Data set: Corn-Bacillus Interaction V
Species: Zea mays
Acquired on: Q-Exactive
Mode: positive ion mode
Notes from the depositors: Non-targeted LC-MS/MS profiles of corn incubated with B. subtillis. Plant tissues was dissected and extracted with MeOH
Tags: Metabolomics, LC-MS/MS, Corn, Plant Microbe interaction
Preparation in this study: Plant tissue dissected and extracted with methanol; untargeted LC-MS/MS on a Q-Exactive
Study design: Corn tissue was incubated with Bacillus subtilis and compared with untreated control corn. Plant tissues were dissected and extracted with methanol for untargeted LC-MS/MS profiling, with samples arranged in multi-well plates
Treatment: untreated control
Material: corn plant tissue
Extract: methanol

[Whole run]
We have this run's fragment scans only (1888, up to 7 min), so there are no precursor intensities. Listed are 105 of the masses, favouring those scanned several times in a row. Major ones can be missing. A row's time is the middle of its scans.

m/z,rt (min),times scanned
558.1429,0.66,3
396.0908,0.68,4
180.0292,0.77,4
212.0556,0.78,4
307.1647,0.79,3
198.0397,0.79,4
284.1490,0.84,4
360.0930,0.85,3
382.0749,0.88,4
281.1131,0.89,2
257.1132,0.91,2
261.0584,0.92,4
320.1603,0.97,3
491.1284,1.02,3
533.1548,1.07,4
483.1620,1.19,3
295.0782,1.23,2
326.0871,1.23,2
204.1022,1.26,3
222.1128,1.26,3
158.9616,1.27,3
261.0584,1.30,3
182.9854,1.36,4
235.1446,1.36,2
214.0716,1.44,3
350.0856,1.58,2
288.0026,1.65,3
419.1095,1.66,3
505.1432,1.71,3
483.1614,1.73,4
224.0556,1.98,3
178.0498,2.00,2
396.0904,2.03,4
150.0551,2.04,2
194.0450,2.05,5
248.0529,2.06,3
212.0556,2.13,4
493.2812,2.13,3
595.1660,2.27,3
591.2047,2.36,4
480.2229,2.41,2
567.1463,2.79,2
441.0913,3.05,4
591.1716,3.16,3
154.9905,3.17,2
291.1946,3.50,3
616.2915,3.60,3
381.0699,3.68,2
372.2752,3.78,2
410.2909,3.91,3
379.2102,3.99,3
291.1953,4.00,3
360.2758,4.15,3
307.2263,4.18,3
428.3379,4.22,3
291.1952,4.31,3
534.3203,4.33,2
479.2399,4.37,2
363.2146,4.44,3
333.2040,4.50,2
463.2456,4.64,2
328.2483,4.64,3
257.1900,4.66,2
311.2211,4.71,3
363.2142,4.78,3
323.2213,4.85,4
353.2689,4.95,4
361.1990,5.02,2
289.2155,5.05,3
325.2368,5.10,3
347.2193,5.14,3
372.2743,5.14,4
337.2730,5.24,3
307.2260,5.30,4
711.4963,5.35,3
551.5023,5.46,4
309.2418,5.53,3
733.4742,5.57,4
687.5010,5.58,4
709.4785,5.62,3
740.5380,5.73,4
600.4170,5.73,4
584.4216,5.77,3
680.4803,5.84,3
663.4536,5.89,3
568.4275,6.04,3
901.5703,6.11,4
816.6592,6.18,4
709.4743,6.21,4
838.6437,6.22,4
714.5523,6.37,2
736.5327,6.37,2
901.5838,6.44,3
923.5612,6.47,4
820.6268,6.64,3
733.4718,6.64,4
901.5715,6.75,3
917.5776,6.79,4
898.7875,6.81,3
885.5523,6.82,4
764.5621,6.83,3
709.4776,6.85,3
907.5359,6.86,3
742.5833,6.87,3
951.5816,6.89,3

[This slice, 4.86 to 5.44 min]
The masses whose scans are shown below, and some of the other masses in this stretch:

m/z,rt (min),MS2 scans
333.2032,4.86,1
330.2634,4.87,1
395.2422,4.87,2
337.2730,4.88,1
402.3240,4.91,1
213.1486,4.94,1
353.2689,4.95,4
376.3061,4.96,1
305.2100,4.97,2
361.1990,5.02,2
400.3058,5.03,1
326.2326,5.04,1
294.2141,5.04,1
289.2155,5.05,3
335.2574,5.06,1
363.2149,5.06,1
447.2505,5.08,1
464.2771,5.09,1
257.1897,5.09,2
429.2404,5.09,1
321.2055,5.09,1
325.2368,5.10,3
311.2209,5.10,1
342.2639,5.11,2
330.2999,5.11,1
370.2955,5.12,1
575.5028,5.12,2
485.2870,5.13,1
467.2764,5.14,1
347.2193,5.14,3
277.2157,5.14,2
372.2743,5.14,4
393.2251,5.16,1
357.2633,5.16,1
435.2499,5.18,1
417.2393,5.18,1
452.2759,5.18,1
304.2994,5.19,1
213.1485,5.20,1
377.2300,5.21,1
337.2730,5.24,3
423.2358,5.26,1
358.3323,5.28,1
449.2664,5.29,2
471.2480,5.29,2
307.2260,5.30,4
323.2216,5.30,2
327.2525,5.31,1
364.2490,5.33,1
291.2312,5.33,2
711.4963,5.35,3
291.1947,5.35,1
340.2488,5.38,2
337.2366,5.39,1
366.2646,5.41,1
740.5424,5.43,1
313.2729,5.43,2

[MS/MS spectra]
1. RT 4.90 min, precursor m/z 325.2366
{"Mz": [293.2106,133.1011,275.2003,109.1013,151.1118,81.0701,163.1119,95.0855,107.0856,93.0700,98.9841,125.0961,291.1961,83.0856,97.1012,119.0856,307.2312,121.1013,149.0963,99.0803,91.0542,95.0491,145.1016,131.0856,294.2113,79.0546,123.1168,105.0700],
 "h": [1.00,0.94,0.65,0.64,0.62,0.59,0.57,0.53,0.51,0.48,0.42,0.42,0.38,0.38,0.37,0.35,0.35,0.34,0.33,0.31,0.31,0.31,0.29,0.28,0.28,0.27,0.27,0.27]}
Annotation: Likely formula C19H32O4 ([M+H]+, ion C19H33O4+). Estimated probability 0.94.
Assigned peaks: m/z 79.0546 C6H7+ | m/z 81.0701 C6H9+ | m/z 83.0856 C6H11+ | m/z 91.0542 C7H7+ | m/z 93.0700 C7H9+ | m/z 95.0491 C6H7O+ | m/z 95.0855 C7H11+ | m/z 97.1012 C7H13+ | m/z 99.0803 C6H11O+ | m/z 105.0700 C8H9+ | m/z 107.0856 C8H11+ | m/z 109.1013 C8H13+ | m/z 119.0856 C9H11+ | m/z 121.1013 C9H13+ | m/z 123.1168 C9H15+ | m/z 125.0961 C8H13O+ | m/z 131.0856 C10H11+ | m/z 133.1011 C10H13+ | m/z 145.1016 C11H13+ | m/z 149.0963 C10H13O+ | m/z 151.1118 C10H15O+ | m/z 163.1119 C11H15O+ | m/z 275.2003 C18H27O2+ | m/z 291.1961 C18H27O3+ | m/z 293.2106 C18H29O3+

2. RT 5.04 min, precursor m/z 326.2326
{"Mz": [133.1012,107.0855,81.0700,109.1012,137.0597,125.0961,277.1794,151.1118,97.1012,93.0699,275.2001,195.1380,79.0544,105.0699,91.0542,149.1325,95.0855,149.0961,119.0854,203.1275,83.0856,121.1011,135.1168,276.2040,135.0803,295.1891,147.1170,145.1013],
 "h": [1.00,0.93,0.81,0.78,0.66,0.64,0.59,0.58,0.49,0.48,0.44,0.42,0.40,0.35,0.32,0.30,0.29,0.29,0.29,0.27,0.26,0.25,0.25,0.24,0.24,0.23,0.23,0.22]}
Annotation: Likely formula C18H28O4 ([M+NH4]+, ion C18H32NO4+). Estimated probability 0.84.
Assigned peaks: m/z 79.0544 C6H7+ | m/z 81.0700 C6H9+ | m/z 83.0856 C6H11+ | m/z 91.0542 C7H7+ | m/z 93.0699 C7H9+ | m/z 95.0855 C7H11+ | m/z 97.1012 C7H13+ | m/z 105.0699 C8H9+ | m/z 107.0855 C8H11+ | m/z 109.1012 C8H13+ | m/z 119.0854 C9H11+ | m/z 121.1011 C9H13+ | m/z 125.0961 C8H13O+ | m/z 133.1012 C10H13+ | m/z 135.0803 C9H11O+ | m/z 135.1168 C10H15+ | m/z 137.0597 C8H9O2+ | m/z 145.1013 C11H13+ | m/z 147.1170 C11H15+ | m/z 149.0961 C10H13O+ | m/z 149.1325 C11H17+ | m/z 151.1118 C10H15O+ | m/z 195.1380 C12H19O2+ | m/z 203.1275 C10H19O4+ | m/z 277.1794 C17H25O3+ | m/z 295.1891 C17H27O4+

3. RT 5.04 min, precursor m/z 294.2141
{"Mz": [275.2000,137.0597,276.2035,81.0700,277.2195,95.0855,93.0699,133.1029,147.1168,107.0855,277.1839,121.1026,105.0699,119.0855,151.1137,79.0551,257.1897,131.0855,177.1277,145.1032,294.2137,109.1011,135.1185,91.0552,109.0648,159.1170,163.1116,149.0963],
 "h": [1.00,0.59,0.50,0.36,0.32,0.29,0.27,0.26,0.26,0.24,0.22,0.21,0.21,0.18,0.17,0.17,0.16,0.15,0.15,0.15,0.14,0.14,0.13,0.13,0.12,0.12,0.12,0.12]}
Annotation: Ion formula C18H29O3+; adduct and structure open. What was isolated is the M+1 isotope of that ion. Estimated probability 0.94.

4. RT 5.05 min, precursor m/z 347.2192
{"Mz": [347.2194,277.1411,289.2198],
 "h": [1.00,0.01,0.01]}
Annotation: Elutes with scan 1, and together they fit one molecule, C19H32O4, as [M+H]+ there and [M+Na]+ here. So this ion is probably C19H32NaO4+.
Assigned peaks: m/z 277.1411 C14H22NaO4+ | m/z 347.2194 precursor

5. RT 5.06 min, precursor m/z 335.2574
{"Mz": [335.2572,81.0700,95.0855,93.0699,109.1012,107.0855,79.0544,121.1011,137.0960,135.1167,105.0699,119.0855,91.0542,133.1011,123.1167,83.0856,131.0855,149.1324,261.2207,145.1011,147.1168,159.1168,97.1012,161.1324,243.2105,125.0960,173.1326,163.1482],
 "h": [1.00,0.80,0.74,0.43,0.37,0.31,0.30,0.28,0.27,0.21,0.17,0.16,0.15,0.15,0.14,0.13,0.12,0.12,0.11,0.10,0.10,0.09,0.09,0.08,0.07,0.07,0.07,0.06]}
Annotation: Best ion formula, uncertain: C19H36NaO3+. Another ion of the same compound would help confirm this. Estimated probability 0.79.
Assigned peaks: m/z 79.0544 C6H7+ | m/z 81.0700 C6H9+ | m/z 83.0856 C6H11+ | m/z 91.0542 C7H7+ | m/z 93.0699 C7H9+ | m/z 95.0855 C7H11+ | m/z 97.1012 C7H13+ | m/z 105.0699 C8H9+ | m/z 107.0855 C8H11+ | m/z 109.1012 C8H13+ | m/z 119.0855 C9H11+ | m/z 121.1011 C9H13+ | m/z 123.1167 C9H15+ | m/z 125.0960 C8H13O+ | m/z 131.0855 C10H11+ | m/z 133.1011 C10H13+ | m/z 135.1167 C10H15+ | m/z 137.0960 C9H13O+ | m/z 145.1011 C11H13+ | m/z 147.1168 C11H15+ | m/z 149.1324 C11H17+ | m/z 159.1168 C12H15+ | m/z 161.1324 C12H17+ | m/z 163.1482 C12H19+ | m/z 173.1326 C13H17+ | m/z 243.2105 C18H27+ | m/z 335.2572 precursor

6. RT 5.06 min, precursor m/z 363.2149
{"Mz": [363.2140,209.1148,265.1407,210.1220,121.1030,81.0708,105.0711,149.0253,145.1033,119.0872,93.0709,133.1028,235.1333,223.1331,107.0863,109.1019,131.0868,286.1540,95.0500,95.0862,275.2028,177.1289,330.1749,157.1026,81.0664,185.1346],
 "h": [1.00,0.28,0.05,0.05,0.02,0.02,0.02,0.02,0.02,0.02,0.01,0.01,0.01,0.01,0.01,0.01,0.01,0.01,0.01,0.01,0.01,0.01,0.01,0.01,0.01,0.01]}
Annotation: Best ion formula, uncertain: C19H32NaO5+. Another ion of the same compound would help confirm this. Estimated probability 0.86.
Assigned peaks: m/z 81.0708 C6H9+ | m/z 93.0709 C7H9+ | m/z 105.0711 C8H9+ | m/z 107.0863 C8H11+ | m/z 209.1148 C10H18NaO3+ | m/z 223.1331 C13H19O3+ | m/z 235.1333 C14H19O3+ | m/z 265.1407 C13H22NaO4+ | m/z 363.2140 precursor

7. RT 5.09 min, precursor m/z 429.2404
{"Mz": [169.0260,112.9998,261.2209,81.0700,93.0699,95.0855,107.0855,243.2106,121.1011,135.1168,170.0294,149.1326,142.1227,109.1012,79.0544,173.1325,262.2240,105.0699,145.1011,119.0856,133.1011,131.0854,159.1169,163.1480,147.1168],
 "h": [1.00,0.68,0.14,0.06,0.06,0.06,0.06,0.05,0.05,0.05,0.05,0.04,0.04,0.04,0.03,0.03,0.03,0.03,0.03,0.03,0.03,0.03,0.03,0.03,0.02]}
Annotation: Low-mass fragments fit 135.1168 C10H15+, 121.1011 C9H13+, 107.0855 C8H11+, 95.0855 C7H11+, 93.0699 C7H9+, 81.0700 C6H9+.

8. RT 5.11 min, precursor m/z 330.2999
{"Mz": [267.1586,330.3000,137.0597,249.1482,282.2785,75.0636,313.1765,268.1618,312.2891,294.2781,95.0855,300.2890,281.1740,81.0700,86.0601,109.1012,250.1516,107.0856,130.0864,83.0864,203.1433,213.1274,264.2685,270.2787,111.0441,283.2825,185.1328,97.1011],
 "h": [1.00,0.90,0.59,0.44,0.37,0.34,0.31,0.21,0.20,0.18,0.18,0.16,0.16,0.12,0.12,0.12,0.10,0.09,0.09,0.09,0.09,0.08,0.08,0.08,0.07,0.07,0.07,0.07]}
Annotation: Best ion formula, uncertain: C19H40NO3+.

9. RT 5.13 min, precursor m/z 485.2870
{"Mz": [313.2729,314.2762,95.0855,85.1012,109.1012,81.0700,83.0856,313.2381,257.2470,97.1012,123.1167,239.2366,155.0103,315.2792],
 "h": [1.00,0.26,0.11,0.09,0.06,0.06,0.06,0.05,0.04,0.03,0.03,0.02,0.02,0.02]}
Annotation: Level 3: C22H45O9P | [M+H]+ | LPG 16:0 or isomer.
Assigned peaks: m/z 109.1012 C8H13+ | m/z 155.0103 C3H8O5P+ | m/z 239.2366 C16H31O+ | m/z 257.2470 C16H33O2+ | m/z 313.2729 C19H37O3+

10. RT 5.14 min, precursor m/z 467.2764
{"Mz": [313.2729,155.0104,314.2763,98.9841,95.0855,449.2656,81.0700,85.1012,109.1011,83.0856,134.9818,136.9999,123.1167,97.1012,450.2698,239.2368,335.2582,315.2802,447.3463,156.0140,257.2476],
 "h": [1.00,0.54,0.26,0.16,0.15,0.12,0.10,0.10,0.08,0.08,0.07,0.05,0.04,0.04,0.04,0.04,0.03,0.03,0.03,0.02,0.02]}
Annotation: Appears at about the same time as scan 9, and the two masses fit one molecule, C22H45O9P, as [M+H]+ there and [M+H-H2O]+ here. So this ion is probably C22H44O8P+.
Assigned peaks: m/z 81.0700 C6H9+ | m/z 83.0856 C6H11+ | m/z 85.1012 C6H13+ | m/z 95.0855 C7H11+ | m/z 97.1012 C7H13+ | m/z 98.9841 H4O4P+ | m/z 109.1011 C8H13+ | m/z 123.1167 C9H15+ | m/z 136.9999 C3H6O4P+ | m/z 155.0104 C3H8O5P+ | m/z 313.2729 C19H37O3+ | m/z 449.2656 C22H42O7P+

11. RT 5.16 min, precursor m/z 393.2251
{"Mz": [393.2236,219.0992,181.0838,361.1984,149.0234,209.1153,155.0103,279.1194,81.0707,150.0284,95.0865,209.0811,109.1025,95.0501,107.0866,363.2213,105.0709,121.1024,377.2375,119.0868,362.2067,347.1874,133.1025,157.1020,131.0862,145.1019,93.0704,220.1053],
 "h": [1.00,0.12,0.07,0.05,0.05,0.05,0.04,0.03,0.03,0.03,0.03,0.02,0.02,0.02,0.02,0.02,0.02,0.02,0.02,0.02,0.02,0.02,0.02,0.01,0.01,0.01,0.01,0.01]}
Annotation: Likely formula C20H34O6 ([M+Na]+, ion C20H34NaO6+). This scan alone may not settle the call. Estimated probability 0.71.
Assigned peaks: m/z 81.0707 C6H9+ | m/z 93.0704 C7H9+ | m/z 95.0501 C6H7O+ | m/z 95.0865 C7H11+ | m/z 105.0709 C8H9+ | m/z 107.0866 C8H11+ | m/z 119.0868 C9H11+ | m/z 131.0862 C10H11+ | m/z 145.1019 C11H13+ | m/z 149.0234 C8H5O3+ | m/z 157.1020 C12H13+ | m/z 181.0838 C8H14NaO3+ | m/z 209.0811 C11H13O4+ | m/z 209.1153 C10H18NaO3+ | m/z 219.0992 C11H16NaO3+ | m/z 279.1194 C13H20NaO5+ | m/z 361.1984 C19H30NaO5+ | m/z 362.2067 C19H31NaO5+• | m/z 393.2236 precursor

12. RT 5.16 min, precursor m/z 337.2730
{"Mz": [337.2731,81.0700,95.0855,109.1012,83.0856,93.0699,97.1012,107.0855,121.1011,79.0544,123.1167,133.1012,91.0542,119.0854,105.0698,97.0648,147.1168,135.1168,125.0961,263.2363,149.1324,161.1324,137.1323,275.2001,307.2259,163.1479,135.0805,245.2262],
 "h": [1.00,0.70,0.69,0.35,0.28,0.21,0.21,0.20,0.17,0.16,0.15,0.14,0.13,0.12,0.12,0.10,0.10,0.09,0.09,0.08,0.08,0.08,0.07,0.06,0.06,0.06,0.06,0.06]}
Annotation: Tentatively the lipid MG 18:2 (C21H38O4, [M+H-H2O]+). Estimated probability 0.58.
Assigned peaks: m/z 79.0544 C6H7+ | m/z 81.0700 C6H9+ | m/z 83.0856 C6H11+ | m/z 91.0542 C7H7+ | m/z 93.0699 C7H9+ | m/z 95.0855 C7H11+ | m/z 97.0648 C6H9O+ | m/z 97.1012 C7H13+ | m/z 105.0698 C8H9+ | m/z 107.0855 C8H11+ | m/z 109.1012 C8H13+ | m/z 119.0854 C9H11+ | m/z 121.1011 C9H13+ | m/z 123.1167 C9H15+ | m/z 125.0961 C8H13O+ | m/z 133.1012 C10H13+ | m/z 135.0805 C9H11O+ | m/z 135.1168 C10H15+ | m/z 137.1323 C10H17+ | m/z 147.1168 C11H15+ | m/z 149.1324 C11H17+ | m/z 161.1324 C12H17+ | m/z 163.1479 C12H19+ | m/z 245.2262 C18H29+ | m/z 263.2363 C18H31O+ | m/z 275.2001 C18H27O2+ | m/z 307.2259 C19H31O3+ | m/z 337.2731 precursor

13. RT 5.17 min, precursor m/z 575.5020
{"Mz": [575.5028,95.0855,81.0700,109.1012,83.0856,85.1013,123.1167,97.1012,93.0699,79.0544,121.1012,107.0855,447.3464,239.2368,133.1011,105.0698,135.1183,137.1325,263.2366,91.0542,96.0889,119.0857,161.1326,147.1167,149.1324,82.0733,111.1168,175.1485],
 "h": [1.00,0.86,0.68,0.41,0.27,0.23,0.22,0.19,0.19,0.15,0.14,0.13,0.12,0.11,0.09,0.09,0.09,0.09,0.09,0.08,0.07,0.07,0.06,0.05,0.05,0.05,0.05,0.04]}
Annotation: Best ion formula, uncertain: C37H67O4+. This spectrum alone may not be enough to confirm it. Estimated probability 0.55.
Assigned peaks: m/z 79.0544 C6H7+ | m/z 81.0700 C6H9+ | m/z 83.0856 C6H11+ | m/z 85.1013 C6H13+ | m/z 91.0542 C7H7+ | m/z 93.0699 C7H9+ | m/z 95.0855 C7H11+ | m/z 97.1012 C7H13+ | m/z 105.0698 C8H9+ | m/z 107.0855 C8H11+ | m/z 109.1012 C8H13+ | m/z 111.1168 C8H15+ | m/z 119.0857 C9H11+ | m/z 121.1012 C9H13+ | m/z 123.1167 C9H15+ | m/z 133.1011 C10H13+ | m/z 137.1325 C10H17+ | m/z 147.1167 C11H15+ | m/z 149.1324 C11H17+ | m/z 161.1326 C12H17+ | m/z 175.1485 C13H19+ | m/z 239.2368 C16H31O+ | m/z 263.2366 C18H31O+ | m/z 447.3464 C28H47O4+ | m/z 575.5028 precursor

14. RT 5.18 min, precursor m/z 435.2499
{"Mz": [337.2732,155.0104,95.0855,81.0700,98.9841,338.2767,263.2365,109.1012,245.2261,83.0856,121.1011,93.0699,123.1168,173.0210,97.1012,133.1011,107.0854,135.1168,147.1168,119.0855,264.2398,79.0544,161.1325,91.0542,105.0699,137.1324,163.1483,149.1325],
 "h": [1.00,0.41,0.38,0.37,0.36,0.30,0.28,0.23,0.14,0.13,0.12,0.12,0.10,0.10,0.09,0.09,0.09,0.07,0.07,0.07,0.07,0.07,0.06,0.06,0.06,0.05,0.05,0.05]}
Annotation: Tentatively the lipid LPA 18:2 (C21H39O7P, [M+H]+). Estimated probability 0.57.
Assigned peaks: m/z 79.0544 C6H7+ | m/z 81.0700 C6H9+ | m/z 83.0856 C6H11+ | m/z 91.0542 C7H7+ | m/z 93.0699 C7H9+ | m/z 95.0855 C7H11+ | m/z 97.1012 C7H13+ | m/z 98.9841 H4O4P+ | m/z 105.0699 C8H9+ | m/z 107.0854 C8H11+ | m/z 109.1012 C8H13+ | m/z 119.0855 C9H11+ | m/z 121.1011 C9H13+ | m/z 123.1168 C9H15+ | m/z 133.1011 C10H13+ | m/z 135.1168 C10H15+ | m/z 137.1324 C10H17+ | m/z 147.1168 C11H15+ | m/z 149.1325 C11H17+ | m/z 155.0104 C3H8O5P+ | m/z 161.1325 C12H17+ | m/z 163.1483 C12H19+ | m/z 173.0210 C3H10O6P+ | m/z 245.2261 C18H29+ | m/z 263.2365 C18H31O+ | m/z 337.2732 C21H37O3+

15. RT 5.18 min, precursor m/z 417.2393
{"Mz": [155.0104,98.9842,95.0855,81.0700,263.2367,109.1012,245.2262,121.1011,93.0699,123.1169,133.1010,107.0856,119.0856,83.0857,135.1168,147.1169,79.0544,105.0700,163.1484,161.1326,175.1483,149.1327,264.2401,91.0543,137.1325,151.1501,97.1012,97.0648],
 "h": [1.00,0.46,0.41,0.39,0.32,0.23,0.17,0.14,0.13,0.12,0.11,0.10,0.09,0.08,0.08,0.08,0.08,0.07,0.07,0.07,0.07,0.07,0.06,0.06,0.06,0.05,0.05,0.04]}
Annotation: Comes out with scan 14, and the two masses fit one molecule, C21H39O7P, as [M+H]+ there and [M+H-H2O]+ here. So this ion is probably C21H38O6P+.
Assigned peaks: m/z 79.0544 C6H7+ | m/z 81.0700 C6H9+ | m/z 83.0857 C6H11+ | m/z 91.0543 C7H7+ | m/z 93.0699 C7H9+ | m/z 95.0855 C7H11+ | m/z 97.1012 C7H13+ | m/z 98.9842 H4O4P+ | m/z 105.0700 C8H9+ | m/z 107.0856 C8H11+ | m/z 109.1012 C8H13+ | m/z 119.0856 C9H11+ | m/z 121.1011 C9H13+ | m/z 123.1169 C9H15+ | m/z 133.1010 C10H13+ | m/z 135.1168 C10H15+ | m/z 137.1325 C10H17+ | m/z 147.1169 C11H15+ | m/z 149.1327 C11H17+ | m/z 155.0104 C3H8O5P+ | m/z 161.1326 C12H17+ | m/z 163.1484 C12H19+ | m/z 175.1483 C13H19+ | m/z 245.2262 C18H29+ | m/z 263.2367 C18H31O+
Ranked candidates for C21H37O6P [M+H]+: CPA(18:2(9Z,12Z)/0:0), CCCCCC=CCC=CCCCCCCCC(=O)OCC1COP(=O)(O)O1, p=43% | other, p=57%

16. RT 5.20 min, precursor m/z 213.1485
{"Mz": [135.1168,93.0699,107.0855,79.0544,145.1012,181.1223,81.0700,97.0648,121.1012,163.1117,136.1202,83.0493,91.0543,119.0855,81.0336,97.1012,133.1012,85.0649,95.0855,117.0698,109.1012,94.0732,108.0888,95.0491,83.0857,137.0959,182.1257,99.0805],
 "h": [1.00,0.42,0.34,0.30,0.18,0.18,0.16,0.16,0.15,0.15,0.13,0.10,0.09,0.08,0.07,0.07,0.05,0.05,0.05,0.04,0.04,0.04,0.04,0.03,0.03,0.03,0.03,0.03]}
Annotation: Likely formula C12H20O3 ([M+H]+, ion C12H21O3+). Estimated probability 0.82.
Assigned peaks: m/z 79.0544 C6H7+ | m/z 81.0336 C5H5O+ | m/z 81.0700 C6H9+ | m/z 83.0493 C5H7O+ | m/z 85.0649 C5H9O+ | m/z 91.0543 C7H7+ | m/z 93.0699 C7H9+ | m/z 95.0855 C7H11+ | m/z 97.0648 C6H9O+ | m/z 97.1012 C7H13+ | m/z 107.0855 C8H11+ | m/z 117.0698 C9H9+ | m/z 119.0855 C9H11+ | m/z 121.1012 C9H13+ | m/z 133.1012 C10H13+ | m/z 135.1168 C10H15+ | m/z 145.1012 C11H13+ | m/z 163.1117 C11H15O+ | m/z 181.1223 C11H17O2+

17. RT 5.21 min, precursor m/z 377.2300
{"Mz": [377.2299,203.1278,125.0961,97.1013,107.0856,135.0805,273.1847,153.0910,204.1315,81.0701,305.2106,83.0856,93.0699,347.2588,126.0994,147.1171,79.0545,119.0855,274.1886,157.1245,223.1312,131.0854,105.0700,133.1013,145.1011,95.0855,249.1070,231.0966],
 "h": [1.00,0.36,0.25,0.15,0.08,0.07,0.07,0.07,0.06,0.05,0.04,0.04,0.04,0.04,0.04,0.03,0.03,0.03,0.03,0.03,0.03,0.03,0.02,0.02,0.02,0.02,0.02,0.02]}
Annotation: Likely formula C20H34O5 ([M+Na]+, ion C20H34NaO5+). Estimated probability 0.86.
Assigned peaks: m/z 79.0545 C6H7+ | m/z 81.0701 C6H9+ | m/z 83.0856 C6H11+ | m/z 93.0699 C7H9+ | m/z 95.0855 C7H11+ | m/z 97.1013 C7H13+ | m/z 105.0700 C8H9+ | m/z 107.0856 C8H11+ | m/z 119.0855 C9H11+ | m/z 125.0961 C8H13O+ | m/z 131.0854 C10H11+ | m/z 133.1013 C10H13+ | m/z 135.0805 C9H11O+ | m/z 145.1011 C11H13+ | m/z 147.1171 C11H15+ | m/z 153.0910 C9H13O2+ | m/z 203.1278 C10H19O4+ | m/z 273.1847 C18H25O2+ | m/z 377.2299 precursor
Ranked candidates for C20H34O5 [M+Na]+: Prostaglandin H1, CCCCCC(O)C=CC1C2CC(OO2)C1CCCCCCC(=O)O, p=10% | other, p=90%

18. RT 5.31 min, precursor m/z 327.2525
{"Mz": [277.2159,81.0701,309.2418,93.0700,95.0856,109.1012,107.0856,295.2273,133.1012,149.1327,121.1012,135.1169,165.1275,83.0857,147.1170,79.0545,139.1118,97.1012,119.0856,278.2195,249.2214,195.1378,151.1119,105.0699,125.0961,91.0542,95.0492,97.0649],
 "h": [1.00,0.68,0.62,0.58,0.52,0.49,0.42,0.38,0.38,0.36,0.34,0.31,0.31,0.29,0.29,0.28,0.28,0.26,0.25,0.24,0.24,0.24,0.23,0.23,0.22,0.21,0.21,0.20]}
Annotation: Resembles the [M+H]+ spectrum of methyl (2E,6E,10R)-10,11-dihydroxy-3,7,11-trimethyldodeca-2,6-dienoate (COC(=O)C=C(C)CCC=C(C)CCC(O)C(C)(C)O, m/z 285.2060); the precursor differs by +C3H6. (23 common, 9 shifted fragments) So [M+H]+ of C19H34O4. Treat the relationship as a lead only.
Assigned peaks: m/z 79.0545 C6H7+ | m/z 81.0701 C6H9+ | m/z 83.0857 C6H11+ | m/z 91.0542 C7H7+ | m/z 93.0700 C7H9+ | m/z 95.0492 C6H7O+ | m/z 95.0856 C7H11+ | m/z 97.1012 C7H13+ | m/z 105.0699 C8H9+ | m/z 107.0856 C8H11+ | m/z 109.1012 C8H13+ | m/z 119.0856 C9H11+ | m/z 121.1012 C9H13+ | m/z 125.0961 C8H13O+ | m/z 133.1012 C10H13+ | m/z 135.1169 C10H15+ | m/z 147.1170 C11H15+ | m/z 149.1327 C11H17+ | m/z 151.1119 C10H15O+ | m/z 165.1275 C11H17O+ | m/z 249.2214 C17H29O+ | m/z 277.2159 C18H29O2+ | m/z 295.2273 C18H31O3+ | m/z 309.2418 C19H33O3+

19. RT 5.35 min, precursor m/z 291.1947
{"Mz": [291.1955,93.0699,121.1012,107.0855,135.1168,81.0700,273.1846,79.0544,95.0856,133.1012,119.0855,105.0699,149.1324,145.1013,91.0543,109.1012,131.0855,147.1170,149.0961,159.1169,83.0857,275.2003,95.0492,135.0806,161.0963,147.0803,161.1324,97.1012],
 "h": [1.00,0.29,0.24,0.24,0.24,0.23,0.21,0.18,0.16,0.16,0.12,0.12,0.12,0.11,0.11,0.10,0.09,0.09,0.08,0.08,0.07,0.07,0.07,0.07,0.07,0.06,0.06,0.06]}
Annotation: Level 3: related to the [M+H-H2O]+ ion of FA 18:4+1O, CCC=CCC1C(=O)C=CC1CCCCCCCC(=O)O, with +O (+15.9949 Da). 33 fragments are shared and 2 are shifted. That gives C18H27O3+. Most simply an extra oxygen (hydroxylated or oxidized form), position undetermined. Treat the relationship as a lead only.
Assigned peaks: m/z 79.0544 C6H7+ | m/z 81.0700 C6H9+ | m/z 91.0543 C7H7+ | m/z 93.0699 C7H9+ | m/z 95.0492 C6H7O+ | m/z 95.0856 C7H11+ | m/z 105.0699 C8H9+ | m/z 107.0855 C8H11+ | m/z 109.1012 C8H13+ | m/z 119.0855 C9H11+ | m/z 121.1012 C9H13+ | m/z 131.0855 C10H11+ | m/z 133.1012 C10H13+ | m/z 135.0806 C9H11O+ | m/z 135.1168 C10H15+ | m/z 145.1013 C11H13+ | m/z 147.0803 C10H11O+ | m/z 147.1170 C11H15+ | m/z 149.0961 C10H13O+ | m/z 149.1324 C11H17+ | m/z 159.1169 C12H15+ | m/z 161.0963 C11H13O+ | m/z 161.1324 C12H17+ | m/z 273.1846 C18H25O2+ | m/z 291.1955 precursor

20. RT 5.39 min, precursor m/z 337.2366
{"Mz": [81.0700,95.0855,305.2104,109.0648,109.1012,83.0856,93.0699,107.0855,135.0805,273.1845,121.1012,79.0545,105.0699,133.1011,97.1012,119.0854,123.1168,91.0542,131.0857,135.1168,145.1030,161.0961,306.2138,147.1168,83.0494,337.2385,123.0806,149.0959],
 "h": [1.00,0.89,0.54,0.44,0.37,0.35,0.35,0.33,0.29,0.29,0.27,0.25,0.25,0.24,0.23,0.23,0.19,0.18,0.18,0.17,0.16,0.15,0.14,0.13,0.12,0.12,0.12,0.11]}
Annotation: Ion formula C20H33O4+; adduct and structure open. Estimated probability 1.00.
Assigned peaks: m/z 79.0545 C6H7+ | m/z 81.0700 C6H9+ | m/z 83.0494 C5H7O+ | m/z 83.0856 C6H11+ | m/z 91.0542 C7H7+ | m/z 93.0699 C7H9+ | m/z 95.0855 C7H11+ | m/z 97.1012 C7H13+ | m/z 105.0699 C8H9+ | m/z 107.0855 C8H11+ | m/z 109.0648 C7H9O+ | m/z 109.1012 C8H13+ | m/z 119.0854 C9H11+ | m/z 121.1012 C9H13+ | m/z 123.0806 C8H11O+ | m/z 123.1168 C9H15+ | m/z 131.0857 C10H11+ | m/z 133.1011 C10H13+ | m/z 135.0805 C9H11O+ | m/z 135.1168 C10H15+ | m/z 147.1168 C11H15+ | m/z 149.0959 C10H13O+ | m/z 161.0961 C11H13O+ | m/z 273.1845 C18H25O2+ | m/z 305.2104 C19H29O3+ | m/z 337.2385 precursor

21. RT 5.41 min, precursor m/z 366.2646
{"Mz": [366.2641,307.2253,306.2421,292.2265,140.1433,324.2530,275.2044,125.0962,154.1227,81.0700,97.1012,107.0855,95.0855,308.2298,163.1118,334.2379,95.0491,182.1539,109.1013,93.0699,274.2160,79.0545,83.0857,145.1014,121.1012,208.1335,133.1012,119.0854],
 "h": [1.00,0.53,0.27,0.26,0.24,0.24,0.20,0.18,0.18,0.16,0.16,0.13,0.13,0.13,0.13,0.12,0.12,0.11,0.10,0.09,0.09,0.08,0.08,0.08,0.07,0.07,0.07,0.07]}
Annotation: Ion formula C21H36NO4+; adduct and structure open. Estimated probability 0.99.
Assigned peaks: m/z 79.0545 C6H7+ | m/z 81.0700 C6H9+ | m/z 83.0857 C6H11+ | m/z 93.0699 C7H9+ | m/z 95.0491 C6H7O+ | m/z 95.0855 C7H11+ | m/z 97.1012 C7H13+ | m/z 107.0855 C8H11+ | m/z 109.1013 C8H13+ | m/z 119.0854 C9H11+ | m/z 121.1012 C9H13+ | m/z 125.0962 C8H13O+ | m/z 133.1012 C10H13+ | m/z 140.1433 C9H18N+ | m/z 145.1014 C11H13+ | m/z 154.1227 C9H16NO+ | m/z 163.1118 C11H15O+ | m/z 182.1539 C11H20NO+ | m/z 208.1335 C12H18NO2+ | m/z 274.2160 C18H28NO+ | m/z 292.2265 C18H30NO2+ | m/z 306.2421 C19H32NO2+ | m/z 307.2253 C19H31O3+ | m/z 324.2530 C19H34NO3+ | m/z 334.2379 C20H32NO3+ | m/z 366.2641 precursor

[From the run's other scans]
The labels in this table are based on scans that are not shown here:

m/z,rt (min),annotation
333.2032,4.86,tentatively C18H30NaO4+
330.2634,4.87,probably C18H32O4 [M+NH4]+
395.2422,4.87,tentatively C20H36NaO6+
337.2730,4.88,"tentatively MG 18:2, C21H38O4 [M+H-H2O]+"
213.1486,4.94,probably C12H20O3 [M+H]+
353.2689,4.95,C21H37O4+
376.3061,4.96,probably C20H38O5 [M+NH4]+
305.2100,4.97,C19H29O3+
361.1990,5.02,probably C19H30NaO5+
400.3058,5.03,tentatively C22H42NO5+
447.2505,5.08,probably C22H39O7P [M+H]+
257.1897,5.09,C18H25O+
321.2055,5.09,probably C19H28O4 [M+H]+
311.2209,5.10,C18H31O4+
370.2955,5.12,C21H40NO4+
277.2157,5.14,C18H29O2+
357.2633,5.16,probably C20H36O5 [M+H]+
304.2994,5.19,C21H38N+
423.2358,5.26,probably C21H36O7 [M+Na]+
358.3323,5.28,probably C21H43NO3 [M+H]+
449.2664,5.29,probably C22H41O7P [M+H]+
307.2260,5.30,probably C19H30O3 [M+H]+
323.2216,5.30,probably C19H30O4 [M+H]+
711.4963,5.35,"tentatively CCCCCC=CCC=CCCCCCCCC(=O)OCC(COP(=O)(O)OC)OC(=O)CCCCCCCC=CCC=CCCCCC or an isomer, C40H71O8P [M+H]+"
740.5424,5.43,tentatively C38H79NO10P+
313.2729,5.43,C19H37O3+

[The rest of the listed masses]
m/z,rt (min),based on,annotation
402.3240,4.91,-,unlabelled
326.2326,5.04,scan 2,probably C18H28O4 [M+NH4]+
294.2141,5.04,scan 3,perhaps an isotope peak of C18H29O3+
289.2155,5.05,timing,probably [M+H-2H2O]+ of the molecule that gives 325.2368 (C19H32O4)
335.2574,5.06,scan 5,tentatively C19H36NaO3+
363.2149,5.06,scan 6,tentatively C19H32NaO5+
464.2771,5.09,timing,probably [M+NH4]+ of the molecule that gives 447.2505 (C22H39O7P)
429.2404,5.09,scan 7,unlabelled
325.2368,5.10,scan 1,probably C19H32O4 [M+H]+
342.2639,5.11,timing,probably [M+NH4]+ of the molecule that gives 325.2368 (C19H32O4)
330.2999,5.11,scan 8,tentatively C19H40NO3+
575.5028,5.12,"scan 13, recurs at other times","tentatively C37H67O4+ (perhaps background, or a peak's tail)"
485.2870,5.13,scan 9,"tentatively LPG 16:0 or an isomer, C22H45O9P [M+H]+"
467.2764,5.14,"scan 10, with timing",probably [M+H-H2O]+ of the molecule that gives 485.2870 (tentatively LPG 16:0 or an isomer)
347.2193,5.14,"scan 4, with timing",probably [M+Na]+ of the molecule that gives 325.2368 (C19H32O4)
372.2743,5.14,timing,probably [M+NH4]+ of the molecule that gives 377.2300 (C20H34O5)
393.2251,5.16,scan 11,probably C20H34O6 [M+Na]+
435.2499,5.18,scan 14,"tentatively LPA 18:2, C21H39O7P [M+H]+"
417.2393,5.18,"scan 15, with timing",probably [M+H-H2O]+ of the molecule that gives 435.2499 (tentatively LPA 18:2)
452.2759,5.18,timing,probably [M+NH4]+ of the molecule that gives 435.2499 (tentatively LPA 18:2)
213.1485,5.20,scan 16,probably C12H20O3 [M+H]+
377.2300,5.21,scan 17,probably C20H34O5 [M+Na]+
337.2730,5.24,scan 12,"tentatively MG 18:2, C21H38O4 [M+H-H2O]+"
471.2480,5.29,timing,probably [M+Na]+ of the molecule that gives 449.2664 (C22H41O7P)
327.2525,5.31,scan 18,probably C19H34O4 [M+H]+
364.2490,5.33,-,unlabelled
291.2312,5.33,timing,probably [M+H-2H2O]+ of the molecule that gives 327.2525 (C19H34O4)
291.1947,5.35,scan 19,C18H27O3+
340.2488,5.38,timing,probably [M+NH4]+ of the molecule that gives 323.2216 (C19H30O4)
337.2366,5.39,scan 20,C20H33O4+
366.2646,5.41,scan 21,C21H36NO4+

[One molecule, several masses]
- At 5.08 min, 2 masses probably come from one molecule, C22H39O7P: 447.2505 [M+H]+ and 464.2771 [M+NH4]+.
- At 5.10 min, 4 masses probably come from one molecule, C19H32O4: 325.2368 [M+H]+, 347.2193 [M+Na]+, 342.2639 [M+NH4]+ and 289.2155 [M+H-2H2O]+.
- At 5.13 min, 2 masses probably come from one molecule, tentatively LPG 16:0 or an isomer (C22H45O9P): 485.2870 [M+H]+ and 467.2764 [M+H-H2O]+.
- At 5.18 min, 3 masses probably come from one molecule, tentatively LPA 18:2 (C21H39O7P): 435.2499 [M+H]+, 452.2759 [M+NH4]+ and 417.2393 [M+H-H2O]+.
- At 5.21 min, 2 masses probably come from one molecule, C20H34O5: 377.2300 [M+Na]+ and 372.2743 [M+NH4]+.
- At 5.29 min, 2 masses probably come from one molecule, C22H41O7P: 449.2664 [M+H]+ and 471.2480 [M+Na]+.
- At 5.30 min, 2 masses probably come from one molecule, C19H30O4: 323.2216 [M+H]+ and 340.2488 [M+NH4]+.
- At 5.31 min, 2 masses probably come from one molecule, C19H34O4: 327.2525 [M+H]+ and 291.2312 [M+H-2H2O]+.